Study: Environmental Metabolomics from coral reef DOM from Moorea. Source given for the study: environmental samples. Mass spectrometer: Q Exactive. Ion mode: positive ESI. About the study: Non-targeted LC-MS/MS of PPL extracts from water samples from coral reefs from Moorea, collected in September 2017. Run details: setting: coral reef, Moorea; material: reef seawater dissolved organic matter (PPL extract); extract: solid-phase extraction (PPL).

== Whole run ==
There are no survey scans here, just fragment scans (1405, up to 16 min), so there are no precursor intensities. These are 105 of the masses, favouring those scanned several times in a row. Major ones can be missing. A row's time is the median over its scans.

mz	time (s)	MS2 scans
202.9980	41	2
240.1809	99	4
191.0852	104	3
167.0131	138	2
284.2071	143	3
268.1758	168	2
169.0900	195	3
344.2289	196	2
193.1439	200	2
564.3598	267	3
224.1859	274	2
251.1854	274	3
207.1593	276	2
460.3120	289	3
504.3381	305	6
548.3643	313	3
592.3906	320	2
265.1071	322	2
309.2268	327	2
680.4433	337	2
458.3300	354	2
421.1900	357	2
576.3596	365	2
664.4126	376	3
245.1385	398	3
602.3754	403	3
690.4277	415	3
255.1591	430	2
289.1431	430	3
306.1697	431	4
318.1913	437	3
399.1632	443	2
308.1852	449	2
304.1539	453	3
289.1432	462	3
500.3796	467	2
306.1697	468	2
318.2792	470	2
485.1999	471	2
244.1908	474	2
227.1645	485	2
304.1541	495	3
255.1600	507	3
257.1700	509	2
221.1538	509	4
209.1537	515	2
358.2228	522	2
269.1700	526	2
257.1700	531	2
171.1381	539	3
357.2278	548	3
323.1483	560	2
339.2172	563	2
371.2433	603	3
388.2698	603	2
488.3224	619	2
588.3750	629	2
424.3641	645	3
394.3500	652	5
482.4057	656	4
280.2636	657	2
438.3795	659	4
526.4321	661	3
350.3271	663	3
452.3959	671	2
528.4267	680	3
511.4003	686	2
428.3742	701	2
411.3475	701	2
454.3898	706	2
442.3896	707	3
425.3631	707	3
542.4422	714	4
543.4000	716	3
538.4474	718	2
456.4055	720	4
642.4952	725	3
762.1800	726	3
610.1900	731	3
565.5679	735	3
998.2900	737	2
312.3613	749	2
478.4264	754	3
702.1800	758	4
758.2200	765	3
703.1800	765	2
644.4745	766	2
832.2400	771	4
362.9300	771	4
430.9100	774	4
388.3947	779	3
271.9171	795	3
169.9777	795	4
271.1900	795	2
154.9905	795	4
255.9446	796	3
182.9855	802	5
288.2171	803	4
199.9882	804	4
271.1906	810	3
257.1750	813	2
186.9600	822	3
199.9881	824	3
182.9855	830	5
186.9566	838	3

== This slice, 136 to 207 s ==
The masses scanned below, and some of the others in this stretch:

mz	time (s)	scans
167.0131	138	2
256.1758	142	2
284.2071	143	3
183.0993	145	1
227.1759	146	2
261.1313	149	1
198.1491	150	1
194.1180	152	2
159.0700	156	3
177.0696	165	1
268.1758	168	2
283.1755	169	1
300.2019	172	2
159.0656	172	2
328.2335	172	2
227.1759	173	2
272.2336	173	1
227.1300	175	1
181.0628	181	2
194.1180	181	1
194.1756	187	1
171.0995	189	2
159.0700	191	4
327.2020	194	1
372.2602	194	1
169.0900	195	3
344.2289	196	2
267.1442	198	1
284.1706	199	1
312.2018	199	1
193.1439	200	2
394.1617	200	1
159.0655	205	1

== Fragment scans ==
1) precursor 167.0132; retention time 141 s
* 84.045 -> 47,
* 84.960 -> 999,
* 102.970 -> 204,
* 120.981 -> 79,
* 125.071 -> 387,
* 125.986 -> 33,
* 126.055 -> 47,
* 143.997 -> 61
Probably not a sample metabolite as such: calcium adduct ion, CaC5H7N2O2+. Estimated probability 0.65.

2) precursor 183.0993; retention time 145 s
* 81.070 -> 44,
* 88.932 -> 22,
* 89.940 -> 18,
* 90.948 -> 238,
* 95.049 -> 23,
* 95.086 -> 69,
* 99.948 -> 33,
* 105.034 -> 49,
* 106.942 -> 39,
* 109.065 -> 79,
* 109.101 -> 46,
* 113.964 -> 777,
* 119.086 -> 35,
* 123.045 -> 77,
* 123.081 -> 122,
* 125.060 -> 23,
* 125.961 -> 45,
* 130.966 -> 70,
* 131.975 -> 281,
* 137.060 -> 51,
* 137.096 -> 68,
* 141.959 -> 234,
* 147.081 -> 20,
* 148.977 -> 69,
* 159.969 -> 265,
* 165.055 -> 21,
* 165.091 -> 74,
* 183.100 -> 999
Reads as inorganic or metal-containing ion. This scan alone may not settle the call. Estimated probability 0.78.

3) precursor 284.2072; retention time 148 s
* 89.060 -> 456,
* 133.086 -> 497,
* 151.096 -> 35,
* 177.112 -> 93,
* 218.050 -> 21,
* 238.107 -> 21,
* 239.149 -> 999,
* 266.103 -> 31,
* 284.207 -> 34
Tentatively 3,6,9,12,15-Pentaoxaheptadecan-1-ol, CCOCCOCCOCCOCCOCCO (C12H26O6, [M+NH4]+). Estimated probability 0.54. Class: Organooxygen compounds.
Chance of each structure for C12H26O6 [M+NH4]+:
3,6,9,12,15-Pentaoxaheptadecan-1-ol, CCOCCOCCOCCOCCOCCO, p=0.54
other, p=0.46
Fragment ions:
m/z 284.207 C12H30NO6+ precursor
m/z 239.149 C10H23O6+
m/z 133.086 C6H13O3+
m/z 89.060 C4H9O2+

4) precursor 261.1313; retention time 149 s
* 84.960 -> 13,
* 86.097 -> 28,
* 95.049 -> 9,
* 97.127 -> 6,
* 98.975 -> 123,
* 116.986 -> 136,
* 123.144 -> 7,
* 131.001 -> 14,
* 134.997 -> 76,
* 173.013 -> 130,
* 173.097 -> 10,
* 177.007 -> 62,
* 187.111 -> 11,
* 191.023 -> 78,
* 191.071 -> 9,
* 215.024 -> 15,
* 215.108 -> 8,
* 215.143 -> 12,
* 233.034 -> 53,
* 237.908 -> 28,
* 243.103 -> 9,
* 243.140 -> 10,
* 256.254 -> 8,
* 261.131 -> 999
Small ions: 95.049 C6H7O+, 86.097 C5H12N+. Commonly read as 86.097 (leucine or isoleucine immonium), though other structures fit.

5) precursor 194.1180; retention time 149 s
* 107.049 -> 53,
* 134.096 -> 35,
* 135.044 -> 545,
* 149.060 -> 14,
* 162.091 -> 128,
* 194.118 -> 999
Ion C11H16NO2+, likely [M+H]+ of C11H15NO2; structure open. Estimated probability 0.78.
Fragment ions:
m/z 194.118 C11H16NO2+ precursor
m/z 162.091 C10H12NO+
m/z 135.044 C8H7O2+
m/z 134.096 C9H12N+
m/z 107.049 C7H7O+

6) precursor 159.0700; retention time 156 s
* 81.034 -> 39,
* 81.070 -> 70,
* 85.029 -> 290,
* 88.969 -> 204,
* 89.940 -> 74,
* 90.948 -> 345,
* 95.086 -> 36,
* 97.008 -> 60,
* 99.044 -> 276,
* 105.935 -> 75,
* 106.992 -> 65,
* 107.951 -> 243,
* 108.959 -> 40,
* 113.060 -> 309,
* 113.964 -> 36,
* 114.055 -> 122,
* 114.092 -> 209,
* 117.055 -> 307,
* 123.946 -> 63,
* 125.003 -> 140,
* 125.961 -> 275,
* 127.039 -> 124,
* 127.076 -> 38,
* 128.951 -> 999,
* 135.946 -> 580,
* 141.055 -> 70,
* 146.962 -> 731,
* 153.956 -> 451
Reads as inorganic or metal-containing ion. This scan alone may not settle the call. Estimated probability 0.78.

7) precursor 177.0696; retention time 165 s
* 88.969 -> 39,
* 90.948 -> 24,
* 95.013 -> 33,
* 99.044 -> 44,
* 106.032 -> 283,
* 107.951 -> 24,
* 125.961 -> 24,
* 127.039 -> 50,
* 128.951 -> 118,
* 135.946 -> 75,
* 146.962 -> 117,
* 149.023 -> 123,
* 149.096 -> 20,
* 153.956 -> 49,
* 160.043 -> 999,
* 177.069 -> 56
Ion C6H13N2O2S+, likely [M+H]+ of C6H12N2O2S; structure open. Estimated probability 0.73. Class: Carboxylic acids and derivatives.
Fragment ions:
m/z 177.069 C6H13N2O2S+ precursor
m/z 160.043 C6H10NO2S+
m/z 106.032 C3H8NOS+
m/z 99.044 C5H7O2+

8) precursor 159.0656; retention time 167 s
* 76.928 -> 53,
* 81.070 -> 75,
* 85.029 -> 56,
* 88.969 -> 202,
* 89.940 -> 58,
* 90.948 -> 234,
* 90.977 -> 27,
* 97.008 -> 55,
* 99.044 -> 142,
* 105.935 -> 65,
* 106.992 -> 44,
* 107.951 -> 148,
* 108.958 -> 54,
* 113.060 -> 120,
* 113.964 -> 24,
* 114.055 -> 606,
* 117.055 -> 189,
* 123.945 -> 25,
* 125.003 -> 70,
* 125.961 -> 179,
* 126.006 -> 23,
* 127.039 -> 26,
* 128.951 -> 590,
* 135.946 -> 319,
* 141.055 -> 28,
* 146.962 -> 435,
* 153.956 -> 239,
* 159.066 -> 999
Tentative composition C7H11O4+. This scan alone may not settle the call. Much of the strong signal is not assigned to this ion.

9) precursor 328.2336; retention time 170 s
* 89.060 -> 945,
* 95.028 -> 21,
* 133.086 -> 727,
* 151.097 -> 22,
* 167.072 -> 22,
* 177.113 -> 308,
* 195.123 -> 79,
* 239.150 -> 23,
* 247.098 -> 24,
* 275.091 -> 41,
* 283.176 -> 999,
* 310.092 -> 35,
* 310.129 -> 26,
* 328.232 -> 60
Tentatively CCOCCOCCOCCOCCOCCOCCO (C14H30O7, [M+NH4]+). Estimated probability 0.63. Class: Organooxygen compounds.
Chance of each structure for C14H30O7 [M+NH4]+:
CCOCCOCCOCCOCCOCCOCCO, p=0.63
other, p=0.37
Fragment ions:
m/z 328.232 C14H34NO7+ precursor
m/z 283.176 C12H27O7+
m/z 195.123 C8H19O5+
m/z 177.113 C8H17O4+
m/z 133.086 C6H13O3+
m/z 89.060 C4H9O2+

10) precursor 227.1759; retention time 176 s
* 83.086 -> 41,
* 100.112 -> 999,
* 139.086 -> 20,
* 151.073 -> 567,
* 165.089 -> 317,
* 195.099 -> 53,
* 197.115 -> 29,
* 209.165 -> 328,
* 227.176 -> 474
Ion C12H23N2O2+, likely [M+H]+ of C12H22N2O2; structure open. Estimated probability 0.77.
Chance of each structure for C12H22N2O2 [M+H]+:
1,8-diazacyclotetradecane-2,7-dione, O=C1CCCCC(=O)NCCCCCCN1, p=0.41
other, p=0.59
Fragment ions:
m/z 227.176 C12H23N2O2+ precursor
m/z 209.165 C12H21N2O+
m/z 100.112 C6H14N+
m/z 83.086 C6H11+

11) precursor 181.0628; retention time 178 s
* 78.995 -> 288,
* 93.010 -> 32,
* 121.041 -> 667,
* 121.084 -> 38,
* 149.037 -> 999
Tentative composition C6H14O4P+. Estimated probability 0.74.
Fragment ions:
m/z 149.037 C5H10O3P+

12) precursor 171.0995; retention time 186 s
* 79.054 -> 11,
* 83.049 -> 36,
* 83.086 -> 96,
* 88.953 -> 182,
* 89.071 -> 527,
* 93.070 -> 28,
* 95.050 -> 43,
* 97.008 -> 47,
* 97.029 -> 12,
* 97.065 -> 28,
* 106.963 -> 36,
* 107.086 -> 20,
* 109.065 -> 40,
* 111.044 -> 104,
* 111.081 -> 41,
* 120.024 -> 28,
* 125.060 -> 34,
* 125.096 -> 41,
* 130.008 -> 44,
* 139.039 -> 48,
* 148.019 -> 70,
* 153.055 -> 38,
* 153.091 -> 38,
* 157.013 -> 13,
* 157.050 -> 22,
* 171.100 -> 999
Composition C7H16NaO3+; not identified further. Another ion of the same compound would help confirm this.

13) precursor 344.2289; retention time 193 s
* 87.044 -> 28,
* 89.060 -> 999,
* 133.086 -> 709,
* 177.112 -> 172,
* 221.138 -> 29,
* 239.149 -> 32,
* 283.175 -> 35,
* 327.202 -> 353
C14H30O8, seen as [M+NH4]+; assigned to heptaethylene glycol, OCCOCCOCCOCCOCCOCCOCCO. Estimated probability 0.96. Class: Organooxygen compounds.
Chance of each structure for C14H30O8 [M+NH4]+:
heptaethylene glycol, OCCOCCOCCOCCOCCOCCOCCO, p=0.96
other, p=0.04
Fragment ions:
m/z 327.202 C14H31O8+
m/z 177.112 C8H17O4+ from *CCOCCOCCOCCO
m/z 133.086 C6H13O3+ from *CCOCCOCCO
m/z 89.060 C4H9O2+ from *CCOCCO

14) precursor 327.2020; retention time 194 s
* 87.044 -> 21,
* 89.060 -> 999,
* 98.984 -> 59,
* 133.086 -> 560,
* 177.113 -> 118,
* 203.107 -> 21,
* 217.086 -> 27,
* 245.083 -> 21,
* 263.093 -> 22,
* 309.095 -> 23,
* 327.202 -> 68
Elutes with scan 13, and the two masses fit one molecule, C14H30O8, as [M+NH4]+ there and [M+H]+ here. Tentatively heptaethylene glycol, OCCOCCOCCOCCOCCOCCOCCO or a related isomer (C14H30O8, [M+H]+). Estimated probability 0.69.
Chance of each structure for C14H30O8 [M+H]+:
heptaethylene glycol, OCCOCCOCCOCCOCCOCCOCCO, p=0.14
other, p=0.86
Fragment ions:
m/z 327.202 C14H31O8+ precursor
m/z 177.113 C8H17O4+
m/z 133.086 C6H13O3+
m/z 89.060 C4H9O2+

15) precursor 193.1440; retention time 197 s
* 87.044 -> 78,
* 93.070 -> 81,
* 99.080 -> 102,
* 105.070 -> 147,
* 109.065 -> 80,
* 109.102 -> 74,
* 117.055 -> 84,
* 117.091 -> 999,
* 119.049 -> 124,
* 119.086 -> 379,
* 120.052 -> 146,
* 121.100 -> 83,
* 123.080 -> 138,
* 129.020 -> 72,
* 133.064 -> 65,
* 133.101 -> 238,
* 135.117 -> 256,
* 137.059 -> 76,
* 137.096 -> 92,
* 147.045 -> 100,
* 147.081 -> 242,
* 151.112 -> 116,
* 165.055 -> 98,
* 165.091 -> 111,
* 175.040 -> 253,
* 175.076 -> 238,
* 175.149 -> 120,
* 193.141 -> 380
Ion C9H21O4+, likely [M+H]+ of C9H20O4; structure open.

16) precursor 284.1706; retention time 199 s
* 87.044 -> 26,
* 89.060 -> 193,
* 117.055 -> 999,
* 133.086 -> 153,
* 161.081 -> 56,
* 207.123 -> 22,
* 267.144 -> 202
Tentatively COC(=O)COCCOCCOCCOCCO (C11H22O7, [M+NH4]+). Estimated probability 0.69.
Chance of each structure for C11H22O7 [M+NH4]+:
COC(=O)COCCOCCOCCOCCO, p=0.69
other, p=0.31
Fragment ions:
m/z 267.144 C11H23O7+
m/z 133.086 C6H13O3+
m/z 117.055 C5H9O3+
m/z 89.060 C4H9O2+

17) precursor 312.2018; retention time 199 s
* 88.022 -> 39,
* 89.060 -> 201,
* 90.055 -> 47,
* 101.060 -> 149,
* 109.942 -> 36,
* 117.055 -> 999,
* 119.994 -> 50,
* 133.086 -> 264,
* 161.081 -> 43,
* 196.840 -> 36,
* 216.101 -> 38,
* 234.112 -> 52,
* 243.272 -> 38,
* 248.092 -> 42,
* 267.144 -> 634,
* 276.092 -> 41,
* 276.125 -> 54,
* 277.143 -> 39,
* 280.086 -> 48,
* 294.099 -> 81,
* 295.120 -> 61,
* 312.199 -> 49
Ion C13H30NO7+, likely [M+NH4]+ of C13H26O7; structure open. Estimated probability 0.88.
Chance of each structure for C13H26O7 [M+NH4]+:
CCOCCOCCOCCOCCOCC(=O)OC, p=0.08
CCOC(=O)CCOCCOCCOCCOCCO, p=0.07
other, p=0.85
Fragment ions:
m/z 312.199 C13H30NO7+ precursor
m/z 267.144 C11H23O7+
m/z 161.081 C7H13O4+
m/z 133.086 C6H13O3+
m/z 117.055 C5H9O3+
m/z 101.060 C5H9O2+
m/z 89.060 C4H9O2+

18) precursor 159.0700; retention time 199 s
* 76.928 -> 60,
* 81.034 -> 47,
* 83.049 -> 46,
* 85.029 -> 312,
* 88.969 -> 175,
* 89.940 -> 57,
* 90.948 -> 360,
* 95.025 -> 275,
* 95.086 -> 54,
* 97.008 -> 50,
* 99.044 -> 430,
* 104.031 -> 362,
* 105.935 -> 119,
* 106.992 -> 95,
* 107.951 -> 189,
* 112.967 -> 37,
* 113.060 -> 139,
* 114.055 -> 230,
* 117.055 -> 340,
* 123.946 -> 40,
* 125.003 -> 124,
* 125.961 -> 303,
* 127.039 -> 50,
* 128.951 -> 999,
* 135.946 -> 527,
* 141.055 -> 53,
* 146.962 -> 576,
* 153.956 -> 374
Reads as inorganic or metal-containing ion. This scan alone may not settle the call. Estimated probability 0.78.

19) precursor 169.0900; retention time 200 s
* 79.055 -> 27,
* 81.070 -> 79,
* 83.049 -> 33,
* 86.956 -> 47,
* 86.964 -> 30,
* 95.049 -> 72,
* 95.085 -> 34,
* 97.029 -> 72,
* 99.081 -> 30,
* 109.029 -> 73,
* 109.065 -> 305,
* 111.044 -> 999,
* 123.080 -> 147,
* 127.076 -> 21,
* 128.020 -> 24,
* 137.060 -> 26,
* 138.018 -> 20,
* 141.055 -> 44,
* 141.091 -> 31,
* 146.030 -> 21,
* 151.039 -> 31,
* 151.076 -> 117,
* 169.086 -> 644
Unknown.

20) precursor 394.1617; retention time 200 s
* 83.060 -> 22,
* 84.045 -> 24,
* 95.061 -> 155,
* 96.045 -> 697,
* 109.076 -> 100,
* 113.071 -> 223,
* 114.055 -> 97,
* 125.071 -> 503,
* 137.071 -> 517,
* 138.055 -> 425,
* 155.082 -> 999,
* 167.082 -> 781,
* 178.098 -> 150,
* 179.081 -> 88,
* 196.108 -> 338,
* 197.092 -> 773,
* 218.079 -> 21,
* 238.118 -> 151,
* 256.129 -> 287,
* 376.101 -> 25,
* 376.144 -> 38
Tentative composition C18H24N3O7+. Estimated probability 0.60.
Fragment ions:
m/z 256.129 C11H18N3O4+
m/z 238.118 C11H16N3O3+
m/z 197.092 C9H13N2O3+
m/z 196.108 C9H14N3O2+
m/z 179.081 C9H11N2O2+
m/z 178.098 C9H12N3O+
m/z 167.082 C8H11N2O2+
m/z 155.082 C7H11N2O2+
m/z 138.055 C7H8NO2+
m/z 137.071 C7H9N2O+
m/z 125.071 C6H9N2O+
m/z 114.055 C5H8NO2+
m/z 113.071 C5H9N2O+
m/z 109.076 C6H9N2+
m/z 96.045 C5H6NO+
m/z 95.061 C5H7N2+

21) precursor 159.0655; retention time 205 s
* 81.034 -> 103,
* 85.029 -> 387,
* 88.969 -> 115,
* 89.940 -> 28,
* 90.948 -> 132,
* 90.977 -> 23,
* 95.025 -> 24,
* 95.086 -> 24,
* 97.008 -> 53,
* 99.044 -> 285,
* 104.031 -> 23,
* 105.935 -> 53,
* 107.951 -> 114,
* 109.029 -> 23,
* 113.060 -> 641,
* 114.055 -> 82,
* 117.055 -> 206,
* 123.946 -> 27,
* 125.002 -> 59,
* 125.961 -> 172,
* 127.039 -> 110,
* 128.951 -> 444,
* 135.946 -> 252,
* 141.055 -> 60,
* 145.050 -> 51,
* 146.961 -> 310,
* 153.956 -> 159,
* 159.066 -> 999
Ion C7H11O4+, likely [M+H]+ of C7H10O4; structure open.

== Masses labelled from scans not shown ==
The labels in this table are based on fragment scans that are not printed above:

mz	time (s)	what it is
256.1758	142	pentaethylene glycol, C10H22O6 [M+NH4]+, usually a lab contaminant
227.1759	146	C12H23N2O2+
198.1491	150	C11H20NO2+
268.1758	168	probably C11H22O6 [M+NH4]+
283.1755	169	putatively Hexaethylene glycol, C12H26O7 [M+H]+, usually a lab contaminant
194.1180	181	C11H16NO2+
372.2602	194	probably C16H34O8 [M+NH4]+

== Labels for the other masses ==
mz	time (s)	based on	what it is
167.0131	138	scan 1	probably a calcium adduct ion
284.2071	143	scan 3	tentatively 3,6,9,12,15-Pentaoxaheptadecan-1-ol, C12H26O6 [M+NH4]+, usually a lab contaminant
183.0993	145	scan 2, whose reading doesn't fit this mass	unknown
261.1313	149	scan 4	unknown
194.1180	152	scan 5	probably C11H15NO2 [M+H]+
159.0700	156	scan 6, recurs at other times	probably an inorganic or metal-containing ion (perhaps background, or a peak's tail)
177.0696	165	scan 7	probably C6H12N2O2S [M+H]+
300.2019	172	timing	probably [M+NH4]+ of the molecule that gives 283.1755 (putatively Hexaethylene glycol), usually a lab contaminant
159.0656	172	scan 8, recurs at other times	tentatively C7H11O4+ (the spectrum may be mixed) (perhaps background, or a peak's tail)
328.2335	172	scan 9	tentatively CCOCCOCCOCCOCCOCCOCCO, C14H30O7 [M+NH4]+, usually a lab contaminant
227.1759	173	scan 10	probably C12H22N2O2 [M+H]+
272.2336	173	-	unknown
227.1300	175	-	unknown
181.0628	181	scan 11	tentatively C6H14O4P+
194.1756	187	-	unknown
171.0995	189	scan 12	probably C7H16NaO3+
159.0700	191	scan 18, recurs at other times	probably an inorganic or metal-containing ion (perhaps background, or a peak's tail)
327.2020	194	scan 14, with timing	probably [M+H]+ of the molecule that gives 344.2289 (heptaethylene glycol), usually a lab contaminant
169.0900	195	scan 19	unknown
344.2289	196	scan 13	heptaethylene glycol, C14H30O8 [M+NH4]+, usually a lab contaminant
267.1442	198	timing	probably [M+H]+ of the molecule that gives 284.1706 (tentatively COC(=O)COCCOCCOCCOCCO), usually a lab contaminant
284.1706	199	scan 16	tentatively COC(=O)COCCOCCOCCOCCO, C11H22O7 [M+NH4]+, usually a lab contaminant
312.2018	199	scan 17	probably C13H26O7 [M+NH4]+
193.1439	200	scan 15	probably C9H20O4 [M+H]+
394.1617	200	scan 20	tentatively C18H24N3O7+
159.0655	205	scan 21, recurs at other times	probably C7H10O4 [M+H]+ (perhaps background, or a peak's tail)

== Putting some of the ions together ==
- At 169 s, 2 masses probably come from one molecule, putatively Hexaethylene glycol (C12H26O7), usually a lab contaminant: 283.1755 [M+H]+ and 300.2019 [M+NH4]+.
- At 196 s, 2 masses probably come from one molecule, heptaethylene glycol (C14H30O8), usually a lab contaminant: 344.2289 [M+NH4]+ and 327.2020 [M+H]+.
- At 199 s, 2 masses probably come from one molecule, tentatively COC(=O)COCCOCCOCCOCCO (C11H22O7), usually a lab contaminant: 284.1706 [M+NH4]+ and 267.1442 [M+H]+.